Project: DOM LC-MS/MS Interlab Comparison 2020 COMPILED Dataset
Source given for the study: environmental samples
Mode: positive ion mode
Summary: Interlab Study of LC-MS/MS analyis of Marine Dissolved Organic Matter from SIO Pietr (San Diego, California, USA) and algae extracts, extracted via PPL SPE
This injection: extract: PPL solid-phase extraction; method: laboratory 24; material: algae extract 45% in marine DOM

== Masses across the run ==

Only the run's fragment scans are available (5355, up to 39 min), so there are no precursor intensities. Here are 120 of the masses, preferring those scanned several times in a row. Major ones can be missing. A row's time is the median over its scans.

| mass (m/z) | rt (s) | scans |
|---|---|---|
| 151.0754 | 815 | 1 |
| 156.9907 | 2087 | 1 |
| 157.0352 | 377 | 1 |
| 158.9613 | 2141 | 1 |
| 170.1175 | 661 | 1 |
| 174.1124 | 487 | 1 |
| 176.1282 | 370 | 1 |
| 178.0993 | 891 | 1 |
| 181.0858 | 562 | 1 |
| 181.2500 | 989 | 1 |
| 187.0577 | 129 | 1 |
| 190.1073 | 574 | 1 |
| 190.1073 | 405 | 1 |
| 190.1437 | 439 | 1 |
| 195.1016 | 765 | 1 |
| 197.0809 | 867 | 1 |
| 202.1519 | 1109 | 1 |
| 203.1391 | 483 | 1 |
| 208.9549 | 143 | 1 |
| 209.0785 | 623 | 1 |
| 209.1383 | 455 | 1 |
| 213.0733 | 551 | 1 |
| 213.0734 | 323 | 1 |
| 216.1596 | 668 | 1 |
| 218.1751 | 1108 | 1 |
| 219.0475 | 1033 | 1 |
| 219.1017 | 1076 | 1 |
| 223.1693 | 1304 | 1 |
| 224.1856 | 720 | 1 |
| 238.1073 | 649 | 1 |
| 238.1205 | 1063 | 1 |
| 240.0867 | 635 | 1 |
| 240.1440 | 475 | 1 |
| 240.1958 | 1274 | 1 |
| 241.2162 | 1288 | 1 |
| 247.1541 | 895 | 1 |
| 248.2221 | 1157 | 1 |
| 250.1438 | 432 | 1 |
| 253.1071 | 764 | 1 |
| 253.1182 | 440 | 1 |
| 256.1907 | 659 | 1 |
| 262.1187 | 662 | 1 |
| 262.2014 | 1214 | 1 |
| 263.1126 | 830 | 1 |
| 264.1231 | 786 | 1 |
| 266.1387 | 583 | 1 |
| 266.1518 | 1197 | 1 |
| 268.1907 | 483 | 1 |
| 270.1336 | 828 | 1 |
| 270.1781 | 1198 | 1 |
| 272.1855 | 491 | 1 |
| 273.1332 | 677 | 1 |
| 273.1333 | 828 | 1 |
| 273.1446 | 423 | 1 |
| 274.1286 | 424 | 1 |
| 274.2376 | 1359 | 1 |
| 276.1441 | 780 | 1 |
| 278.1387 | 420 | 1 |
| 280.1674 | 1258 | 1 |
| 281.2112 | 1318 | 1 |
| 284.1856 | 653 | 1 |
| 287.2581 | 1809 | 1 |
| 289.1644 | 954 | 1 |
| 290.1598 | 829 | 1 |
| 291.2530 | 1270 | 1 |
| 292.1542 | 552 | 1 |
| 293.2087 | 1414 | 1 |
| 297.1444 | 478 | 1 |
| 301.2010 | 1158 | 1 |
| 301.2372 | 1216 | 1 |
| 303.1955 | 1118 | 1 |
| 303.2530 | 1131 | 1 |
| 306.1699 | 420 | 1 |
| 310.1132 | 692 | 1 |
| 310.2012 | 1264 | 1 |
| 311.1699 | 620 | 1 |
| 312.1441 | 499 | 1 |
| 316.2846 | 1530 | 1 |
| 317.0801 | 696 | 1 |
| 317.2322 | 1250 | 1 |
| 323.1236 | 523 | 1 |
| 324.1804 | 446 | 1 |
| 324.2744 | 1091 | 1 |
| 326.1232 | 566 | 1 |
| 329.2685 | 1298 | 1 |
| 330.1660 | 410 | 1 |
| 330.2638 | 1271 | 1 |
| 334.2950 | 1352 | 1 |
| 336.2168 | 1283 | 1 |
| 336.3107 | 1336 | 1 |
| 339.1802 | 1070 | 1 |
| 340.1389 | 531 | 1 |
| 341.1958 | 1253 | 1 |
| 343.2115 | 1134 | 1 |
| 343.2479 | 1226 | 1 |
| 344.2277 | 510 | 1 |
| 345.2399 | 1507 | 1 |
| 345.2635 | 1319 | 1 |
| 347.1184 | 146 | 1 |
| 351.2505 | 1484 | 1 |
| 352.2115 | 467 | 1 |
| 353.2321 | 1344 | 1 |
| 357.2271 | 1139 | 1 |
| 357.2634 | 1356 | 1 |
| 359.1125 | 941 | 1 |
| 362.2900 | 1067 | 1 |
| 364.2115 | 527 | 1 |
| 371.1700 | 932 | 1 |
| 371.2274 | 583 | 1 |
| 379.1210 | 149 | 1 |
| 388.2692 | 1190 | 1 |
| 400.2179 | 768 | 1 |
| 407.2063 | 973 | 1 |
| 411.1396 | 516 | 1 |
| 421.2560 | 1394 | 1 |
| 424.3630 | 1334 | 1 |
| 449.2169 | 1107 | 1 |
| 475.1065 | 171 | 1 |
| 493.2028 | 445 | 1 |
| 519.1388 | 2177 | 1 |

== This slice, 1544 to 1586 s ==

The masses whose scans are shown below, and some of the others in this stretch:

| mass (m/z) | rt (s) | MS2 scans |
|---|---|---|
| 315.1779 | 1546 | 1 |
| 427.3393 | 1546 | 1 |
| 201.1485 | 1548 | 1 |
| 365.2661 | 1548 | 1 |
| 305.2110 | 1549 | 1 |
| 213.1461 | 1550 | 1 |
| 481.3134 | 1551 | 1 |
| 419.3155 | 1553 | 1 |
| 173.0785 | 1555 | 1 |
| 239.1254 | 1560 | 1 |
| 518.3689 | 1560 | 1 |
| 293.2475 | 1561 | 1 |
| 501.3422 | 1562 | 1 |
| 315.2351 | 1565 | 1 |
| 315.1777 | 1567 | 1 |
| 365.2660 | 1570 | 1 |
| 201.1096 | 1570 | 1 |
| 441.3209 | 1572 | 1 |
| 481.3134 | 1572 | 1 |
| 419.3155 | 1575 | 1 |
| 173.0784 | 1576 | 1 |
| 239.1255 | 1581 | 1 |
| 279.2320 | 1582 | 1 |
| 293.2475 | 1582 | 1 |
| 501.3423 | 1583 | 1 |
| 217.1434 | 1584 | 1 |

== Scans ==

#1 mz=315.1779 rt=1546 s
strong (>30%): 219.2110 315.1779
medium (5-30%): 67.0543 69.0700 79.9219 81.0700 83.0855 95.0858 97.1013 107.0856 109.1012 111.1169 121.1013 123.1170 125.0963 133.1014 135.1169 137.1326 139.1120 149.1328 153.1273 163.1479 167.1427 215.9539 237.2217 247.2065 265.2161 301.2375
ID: Fragments with one fitting formula: 163.1479 C12H19+, 153.1273 C10H17O+, 149.1328 C11H17+, 139.1120 C9H15O+, 137.1326 C10H17+, 135.1169 C10H15+, 133.1014 C10H13+, 125.0963 C8H13O+, 123.1170 C9H15+, 121.1013 C9H13+, 111.1169 C8H15+, 109.1012 C8H13+, 107.0856 C8H11+, 97.1013 C7H13+, 95.0858 C7H11+, 83.0855 C6H11+, 81.0700 C6H9+, 69.0700 C5H9+, 67.0543 C5H7+.

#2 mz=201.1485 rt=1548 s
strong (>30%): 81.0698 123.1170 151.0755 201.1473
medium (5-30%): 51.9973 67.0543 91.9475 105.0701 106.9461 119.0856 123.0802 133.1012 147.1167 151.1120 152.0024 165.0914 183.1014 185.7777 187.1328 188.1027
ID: Ion formula probably C11H21O3+. (p = 0.88).
Peaks: m/z 67.0543 C5H7+ | m/z 81.0698 C6H9+ | m/z 105.0701 C8H9+ | m/z 119.0856 C9H11+ | m/z 123.0802 C8H11O+ | m/z 123.1170 C9H15+ | m/z 133.1012 C10H13+ | m/z 147.1167 C11H15+ | m/z 151.1120 C10H15O+ | m/z 187.1328 C10H19O3+ | m/z 201.1473 C11H21O3+ (precursor)

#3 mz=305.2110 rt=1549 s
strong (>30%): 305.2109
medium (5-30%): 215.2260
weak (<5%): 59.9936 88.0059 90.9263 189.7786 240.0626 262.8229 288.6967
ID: Ion formula probably C19H29O3+. This scan alone may not settle the call.

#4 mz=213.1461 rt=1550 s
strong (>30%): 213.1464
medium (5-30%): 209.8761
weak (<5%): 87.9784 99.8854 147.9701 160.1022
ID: The ion is C10H22NaO3+. This ion alone may not settle the call.

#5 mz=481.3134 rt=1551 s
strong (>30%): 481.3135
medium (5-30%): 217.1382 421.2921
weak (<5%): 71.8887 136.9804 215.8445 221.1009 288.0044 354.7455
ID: The ion is C25H46NaO7+. This ion alone may not settle the call.

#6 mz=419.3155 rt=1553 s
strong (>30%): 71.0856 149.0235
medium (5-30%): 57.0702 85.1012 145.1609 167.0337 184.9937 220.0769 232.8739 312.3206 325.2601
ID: Ranked ion formulas (unconfirmed): C26H43O4+, score 0.81. Top candidate: [M+H]+ of C26H42O4. If C26H43O4+: peaks explained: 167.0337 C8H7O4+, 149.0235 C8H5O3+, 85.1012 C6H13+, 71.0856 C5H11+, 57.0702 C4H9+.

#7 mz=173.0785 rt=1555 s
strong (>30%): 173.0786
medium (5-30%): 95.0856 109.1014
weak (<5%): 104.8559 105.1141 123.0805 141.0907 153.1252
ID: Unknown.

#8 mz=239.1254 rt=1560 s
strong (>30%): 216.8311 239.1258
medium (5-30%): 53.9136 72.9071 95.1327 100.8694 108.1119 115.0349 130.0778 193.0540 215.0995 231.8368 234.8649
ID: Ion formula probably C11H20NaO4+. This ion alone may not settle the call.

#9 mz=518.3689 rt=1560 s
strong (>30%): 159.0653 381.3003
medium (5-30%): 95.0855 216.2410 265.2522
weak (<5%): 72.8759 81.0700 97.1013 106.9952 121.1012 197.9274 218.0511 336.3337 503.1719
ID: Tentatively 2,3-diacetyloxypropyl 9-acetyloxyoctadecanoate, CCCCCCCCCC(CCCCCCCC(=O)OCC(COC(C)=O)OC(C)=O)OC(C)=O or a related isomer (C27H48O8, [M+NH4]+). (p = 0.52).
Peaks: m/z 81.0700 C6H9+ | m/z 95.0855 C7H11+ | m/z 97.1013 C7H13+ | m/z 121.1012 C9H13+ | m/z 159.0653 C7H11O4+ | m/z 265.2522 C18H33O+ | m/z 381.3003 C23H41O4+

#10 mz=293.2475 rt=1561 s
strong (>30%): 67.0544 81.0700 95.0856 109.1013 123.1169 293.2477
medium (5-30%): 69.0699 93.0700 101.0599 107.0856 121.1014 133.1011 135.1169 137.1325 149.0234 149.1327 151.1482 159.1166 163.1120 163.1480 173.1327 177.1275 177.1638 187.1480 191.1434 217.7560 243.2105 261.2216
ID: Tentatively the lipid FA 18:3 methyl ester (C19H32O2, [M+H]+). (p = 0.82).
Peaks: m/z 67.0544 C5H7+ | m/z 69.0699 C5H9+ | m/z 81.0700 C6H9+ | m/z 93.0700 C7H9+ | m/z 95.0856 C7H11+ | m/z 101.0599 C5H9O2+ | m/z 107.0856 C8H11+ | m/z 109.1013 C8H13+ | m/z 121.1014 C9H13+ | m/z 123.1169 C9H15+ | m/z 133.1011 C10H13+ | m/z 135.1169 C10H15+ | m/z 137.1325 C10H17+ | m/z 149.1327 C11H17+ | m/z 151.1482 C11H19+ | m/z 159.1166 C12H15+ | m/z 163.1120 C11H15O+ | m/z 163.1480 C12H19+ | m/z 177.1275 C12H17O+ | m/z 177.1638 C13H21+ | m/z 191.1434 C13H19O+ | m/z 243.2105 C18H27+ | m/z 261.2216 C18H29O+ | m/z 293.2477 C19H33O2+ (precursor)

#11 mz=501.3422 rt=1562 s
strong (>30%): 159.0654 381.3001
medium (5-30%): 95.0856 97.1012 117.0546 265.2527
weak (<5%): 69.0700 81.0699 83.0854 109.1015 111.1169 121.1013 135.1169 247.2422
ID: Comes out with scan 9, and the two masses fit one molecule, C27H48O8, as [M+NH4]+ there and [M+H]+ here. The ion is then C27H49O8+.
Peaks: m/z 81.0699 C6H9+ | m/z 83.0854 C6H11+ | m/z 95.0856 C7H11+ | m/z 97.1012 C7H13+ | m/z 109.1015 C8H13+ | m/z 117.0546 C5H9O3+ | m/z 121.1013 C9H13+ | m/z 135.1169 C10H15+ | m/z 159.0654 C7H11O4+ | m/z 265.2527 C18H33O+ | m/z 381.3001 C23H41O4+

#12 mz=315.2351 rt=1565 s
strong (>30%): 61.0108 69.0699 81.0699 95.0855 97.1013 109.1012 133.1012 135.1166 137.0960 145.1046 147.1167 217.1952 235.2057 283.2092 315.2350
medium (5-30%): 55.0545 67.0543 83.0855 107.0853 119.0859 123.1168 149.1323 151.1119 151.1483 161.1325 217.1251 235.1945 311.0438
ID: Precursor loses CH4O to 283.2092. Ranked ion formulas (unconfirmed): C18H35O2S+, score 0.89. If C18H35O2S+: assigned ions: 283.2092 C17H31OS+, 235.2057 C16H27O+, 217.1952 C16H25+, 217.1251 C11H21O2S+, 161.1325 C12H17+, 151.1483 C11H19+, 151.1119 C10H15O+, 149.1323 C11H17+, 147.1167 C11H15+, 145.1046 C8H17S+, 137.0960 C9H13O+, 135.1166 C10H15+, 133.1012 C10H13+, 123.1168 C9H15+, 119.0859 C9H11+, 109.1012 C8H13+, 107.0853 C8H11+, 97.1013 C7H13+, 95.0855 C7H11+, 83.0855 C6H11+, 81.0699 C6H9+, 69.0699 C5H9+, 67.0543 C5H7+, 61.0108 C2H5S+, 55.0545 C4H7+.

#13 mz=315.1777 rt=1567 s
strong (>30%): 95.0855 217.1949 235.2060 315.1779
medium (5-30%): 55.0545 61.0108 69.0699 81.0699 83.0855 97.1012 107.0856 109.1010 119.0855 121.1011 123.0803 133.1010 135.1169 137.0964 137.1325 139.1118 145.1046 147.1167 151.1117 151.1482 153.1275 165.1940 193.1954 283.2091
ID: Ranked ion formulas (unconfirmed): C20H27OS+, score 0.87. If C20H27OS+: fragment formulas: 217.1949 C16H25+, 153.1275 C10H17O+, 151.1482 C11H19+, 151.1117 C10H15O+, 147.1167 C11H15+, 145.1046 C8H17S+, 139.1118 C9H15O+, 137.1325 C10H17+, 137.0964 C9H13O+, 135.1169 C10H15+, 133.1010 C10H13+, 123.0803 C8H11O+, 121.1011 C9H13+, 119.0855 C9H11+, 109.1010 C8H13+, 107.0856 C8H11+, 97.1012 C7H13+, 95.0855 C7H11+, 83.0855 C6H11+, 81.0699 C6H9+, 69.0699 C5H9+, 61.0108 C2H5S+, 55.0545 C4H7+.

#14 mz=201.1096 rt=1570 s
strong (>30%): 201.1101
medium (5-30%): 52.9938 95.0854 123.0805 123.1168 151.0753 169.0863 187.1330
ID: Ion formula probably C8H18NaO4+. The call may need more than this one scan.

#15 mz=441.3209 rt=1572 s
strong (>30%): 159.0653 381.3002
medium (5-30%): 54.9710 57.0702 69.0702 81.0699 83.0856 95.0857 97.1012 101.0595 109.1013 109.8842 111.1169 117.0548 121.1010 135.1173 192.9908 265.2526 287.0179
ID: Ion C25H45O6+, likely [M+H]+ of C25H44O6; structure open. (p = 0.94). Class: Glycerolipids.
Peaks: m/z 57.0702 C4H9+ | m/z 69.0702 C5H9+ | m/z 81.0699 C6H9+ | m/z 83.0856 C6H11+ | m/z 95.0857 C7H11+ | m/z 97.1012 C7H13+ | m/z 101.0595 C5H9O2+ | m/z 109.1013 C8H13+ | m/z 111.1169 C8H15+ | m/z 117.0548 C5H9O3+ | m/z 121.1010 C9H13+ | m/z 135.1173 C10H15+ | m/z 159.0653 C7H11O4+ | m/z 265.2526 C18H33O+ | m/z 381.3002 C23H41O4+

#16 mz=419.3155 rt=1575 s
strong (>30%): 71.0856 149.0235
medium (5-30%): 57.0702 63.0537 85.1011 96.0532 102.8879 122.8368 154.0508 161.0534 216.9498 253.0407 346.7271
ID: [M+H]+ of C26H42O4; probably Diisononyl phthalate, CC(C)CCCCCCOC(=O)c1ccccc1C(=O)OCCCCCCC(C)C or a near isomer. (p = 0.71). Class: Benzene and substituted derivatives. This scan alone may not settle the call.
Peaks: m/z 57.0702 C4H9+ | m/z 71.0856 C5H11+ | m/z 85.1011 C6H13+ | m/z 149.0235 C8H5O3+

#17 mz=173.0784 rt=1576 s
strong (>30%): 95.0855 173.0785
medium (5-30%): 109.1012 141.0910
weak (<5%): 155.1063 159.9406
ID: Ion formula probably C6H14NaO4+. The call may need more than this one scan.

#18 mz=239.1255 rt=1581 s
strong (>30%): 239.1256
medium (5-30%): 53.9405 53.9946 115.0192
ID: The ion is C11H20NaO4+. This ion alone may not settle the call.

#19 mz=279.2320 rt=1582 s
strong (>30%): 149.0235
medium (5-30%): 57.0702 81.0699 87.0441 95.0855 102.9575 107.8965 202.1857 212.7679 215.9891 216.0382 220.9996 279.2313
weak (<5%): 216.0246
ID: The ion is C18H31O2+. May be an in-source fragment. Some main peaks are unassigned, so the spectrum may be mixed.

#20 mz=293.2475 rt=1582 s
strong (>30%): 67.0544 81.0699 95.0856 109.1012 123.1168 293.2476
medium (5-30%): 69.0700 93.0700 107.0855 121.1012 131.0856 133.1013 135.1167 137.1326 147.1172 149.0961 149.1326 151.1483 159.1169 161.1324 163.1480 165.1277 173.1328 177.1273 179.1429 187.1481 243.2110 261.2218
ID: Tentatively the lipid FA 18:3 methyl ester (C19H32O2, [M+H]+). (p = 0.53).
Peaks: m/z 67.0544 C5H7+ | m/z 69.0700 C5H9+ | m/z 81.0699 C6H9+ | m/z 93.0700 C7H9+ | m/z 95.0856 C7H11+ | m/z 107.0855 C8H11+ | m/z 109.1012 C8H13+ | m/z 121.1012 C9H13+ | m/z 123.1168 C9H15+ | m/z 131.0856 C10H11+ | m/z 133.1013 C10H13+ | m/z 135.1167 C10H15+ | m/z 137.1326 C10H17+ | m/z 147.1172 C11H15+ | m/z 149.0961 C10H13O+ | m/z 149.1326 C11H17+ | m/z 151.1483 C11H19+ | m/z 159.1169 C12H15+ | m/z 161.1324 C12H17+ | m/z 163.1480 C12H19+ | m/z 165.1277 C11H17O+ | m/z 177.1273 C12H17O+ | m/z 179.1429 C12H19O+ | m/z 243.2110 C18H27+ | m/z 261.2218 C18H29O+ | m/z 293.2476 C19H33O2+ (precursor)

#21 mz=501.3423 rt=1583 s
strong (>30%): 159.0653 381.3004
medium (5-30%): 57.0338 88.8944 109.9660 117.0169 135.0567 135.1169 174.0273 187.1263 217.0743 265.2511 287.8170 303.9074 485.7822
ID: Tentatively 2,3-diacetyloxypropyl 10-acetyloxyoctadecanoate, CCCCCCCCC(CCCCCCCCC(=O)OCC(COC(C)=O)OC(C)=O)OC(C)=O or a related isomer (C27H48O8, [M+H]+). This scan alone may not settle the call. (p = 0.50).
Peaks: m/z 57.0338 C3H5O+ | m/z 135.1169 C10H15+ | m/z 159.0653 C7H11O4+ | m/z 381.3004 C23H41O4+

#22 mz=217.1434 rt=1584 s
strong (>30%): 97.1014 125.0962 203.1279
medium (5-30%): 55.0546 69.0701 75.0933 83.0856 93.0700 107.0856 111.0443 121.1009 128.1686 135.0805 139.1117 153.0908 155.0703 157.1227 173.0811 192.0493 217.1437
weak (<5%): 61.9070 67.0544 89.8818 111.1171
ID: Tentatively Dimethyl azelate, COC(=O)CCCCCCCC(=O)OC or a related isomer (C11H20O4, [M+H]+). (p = 0.52). Class: Fatty Acyls.
Peaks: m/z 55.0546 C4H7+ | m/z 67.0544 C5H7+ | m/z 69.0701 C5H9+ | m/z 83.0856 C6H11+ | m/z 93.0700 C7H9+ | m/z 97.1014 C7H13+ | m/z 107.0856 C8H11+ | m/z 111.0443 C6H7O2+ | m/z 111.1171 C8H15+ | m/z 121.1009 C9H13+ | m/z 125.0962 C8H13O+ | m/z 135.0805 C9H11O+ | m/z 139.1117 C9H15O+ | m/z 153.0908 C9H13O2+ | m/z 155.0703 C8H11O3+ | m/z 157.1227 C9H17O2+ | m/z 173.0811 C8H13O4+ | m/z 203.1279 C10H19O4+ | m/z 217.1437 C11H21O4+ (precursor)
Candidates for C11H20O4 [M+H]+, with the chance of each: Dimethyl azelate, COC(=O)CCCCCCCC(=O)OC: 0.40 | 10-Methoxy-10-oxodecanoic acid, COC(=O)CCCCCCCCC(=O)O: 0.04 | something else: 0.56

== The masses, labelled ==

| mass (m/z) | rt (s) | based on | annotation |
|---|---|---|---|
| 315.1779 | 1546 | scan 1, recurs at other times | unknown (perhaps background, or a peak's tail) |
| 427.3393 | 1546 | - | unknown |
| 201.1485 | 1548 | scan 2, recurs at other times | tentatively C11H21O3+ (perhaps background, or a peak's tail) |
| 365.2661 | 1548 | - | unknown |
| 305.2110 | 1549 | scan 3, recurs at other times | tentatively C19H29O3+ (perhaps background, or a peak's tail) |
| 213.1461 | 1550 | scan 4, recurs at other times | probably C10H22NaO3+ (perhaps background, or a peak's tail) |
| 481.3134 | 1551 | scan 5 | probably C25H46NaO7+ |
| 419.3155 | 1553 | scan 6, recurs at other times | unknown (perhaps background, or a peak's tail) |
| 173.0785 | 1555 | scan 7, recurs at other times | unknown (perhaps background, or a peak's tail) |
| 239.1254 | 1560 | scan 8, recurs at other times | tentatively C11H20NaO4+ (perhaps background, or a peak's tail) |
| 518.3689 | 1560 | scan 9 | tentatively 2,3-diacetyloxypropyl 9-acetyloxyoctadecanoate or an isomer, C27H48O8 [M+NH4]+ |
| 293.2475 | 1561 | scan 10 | tentatively FA 18:3 methyl ester, C19H32O2 [M+H]+ |
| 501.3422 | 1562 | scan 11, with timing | probably [M+H]+ of the molecule that gives 518.3689 (C27H48O8) |
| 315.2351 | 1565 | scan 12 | unknown |
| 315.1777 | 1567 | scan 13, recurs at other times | unknown (perhaps background, or a peak's tail) |
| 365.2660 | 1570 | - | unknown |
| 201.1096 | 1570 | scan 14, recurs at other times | tentatively C8H18NaO4+ (perhaps background, or a peak's tail) |
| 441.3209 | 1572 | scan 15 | probably C25H44O6 [M+H]+ |
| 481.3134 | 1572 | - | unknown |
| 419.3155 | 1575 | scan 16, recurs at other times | likely Diisononyl phthalate or an isomer, C26H42O4 [M+H]+, usually a lab contaminant (perhaps background, or a peak's tail) |
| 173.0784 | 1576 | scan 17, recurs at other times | tentatively C6H14NaO4+ (perhaps background, or a peak's tail) |
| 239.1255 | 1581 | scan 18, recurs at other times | probably C11H20NaO4+ (perhaps background, or a peak's tail) |
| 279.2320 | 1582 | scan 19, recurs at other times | probably C18H31O2+ (the spectrum may be mixed) (perhaps background, or a peak's tail) |
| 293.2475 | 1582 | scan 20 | tentatively FA 18:3 methyl ester, C19H32O2 [M+H]+ |
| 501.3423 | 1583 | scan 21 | tentatively 2,3-diacetyloxypropyl 10-acetyloxyoctadecanoate or an isomer, C27H48O8 [M+H]+ |
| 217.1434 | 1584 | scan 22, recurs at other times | tentatively Dimethyl azelate or an isomer, C11H20O4 [M+H]+ (perhaps background, or a peak's tail) |

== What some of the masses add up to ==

- At 1560 s, 2 masses probably come from one molecule, tentatively 2,3-diacetyloxypropyl 9-acetyloxyoctadecanoate or an isomer (C27H48O8): 518.3689 [M+NH4]+ and 501.3422 [M+H]+.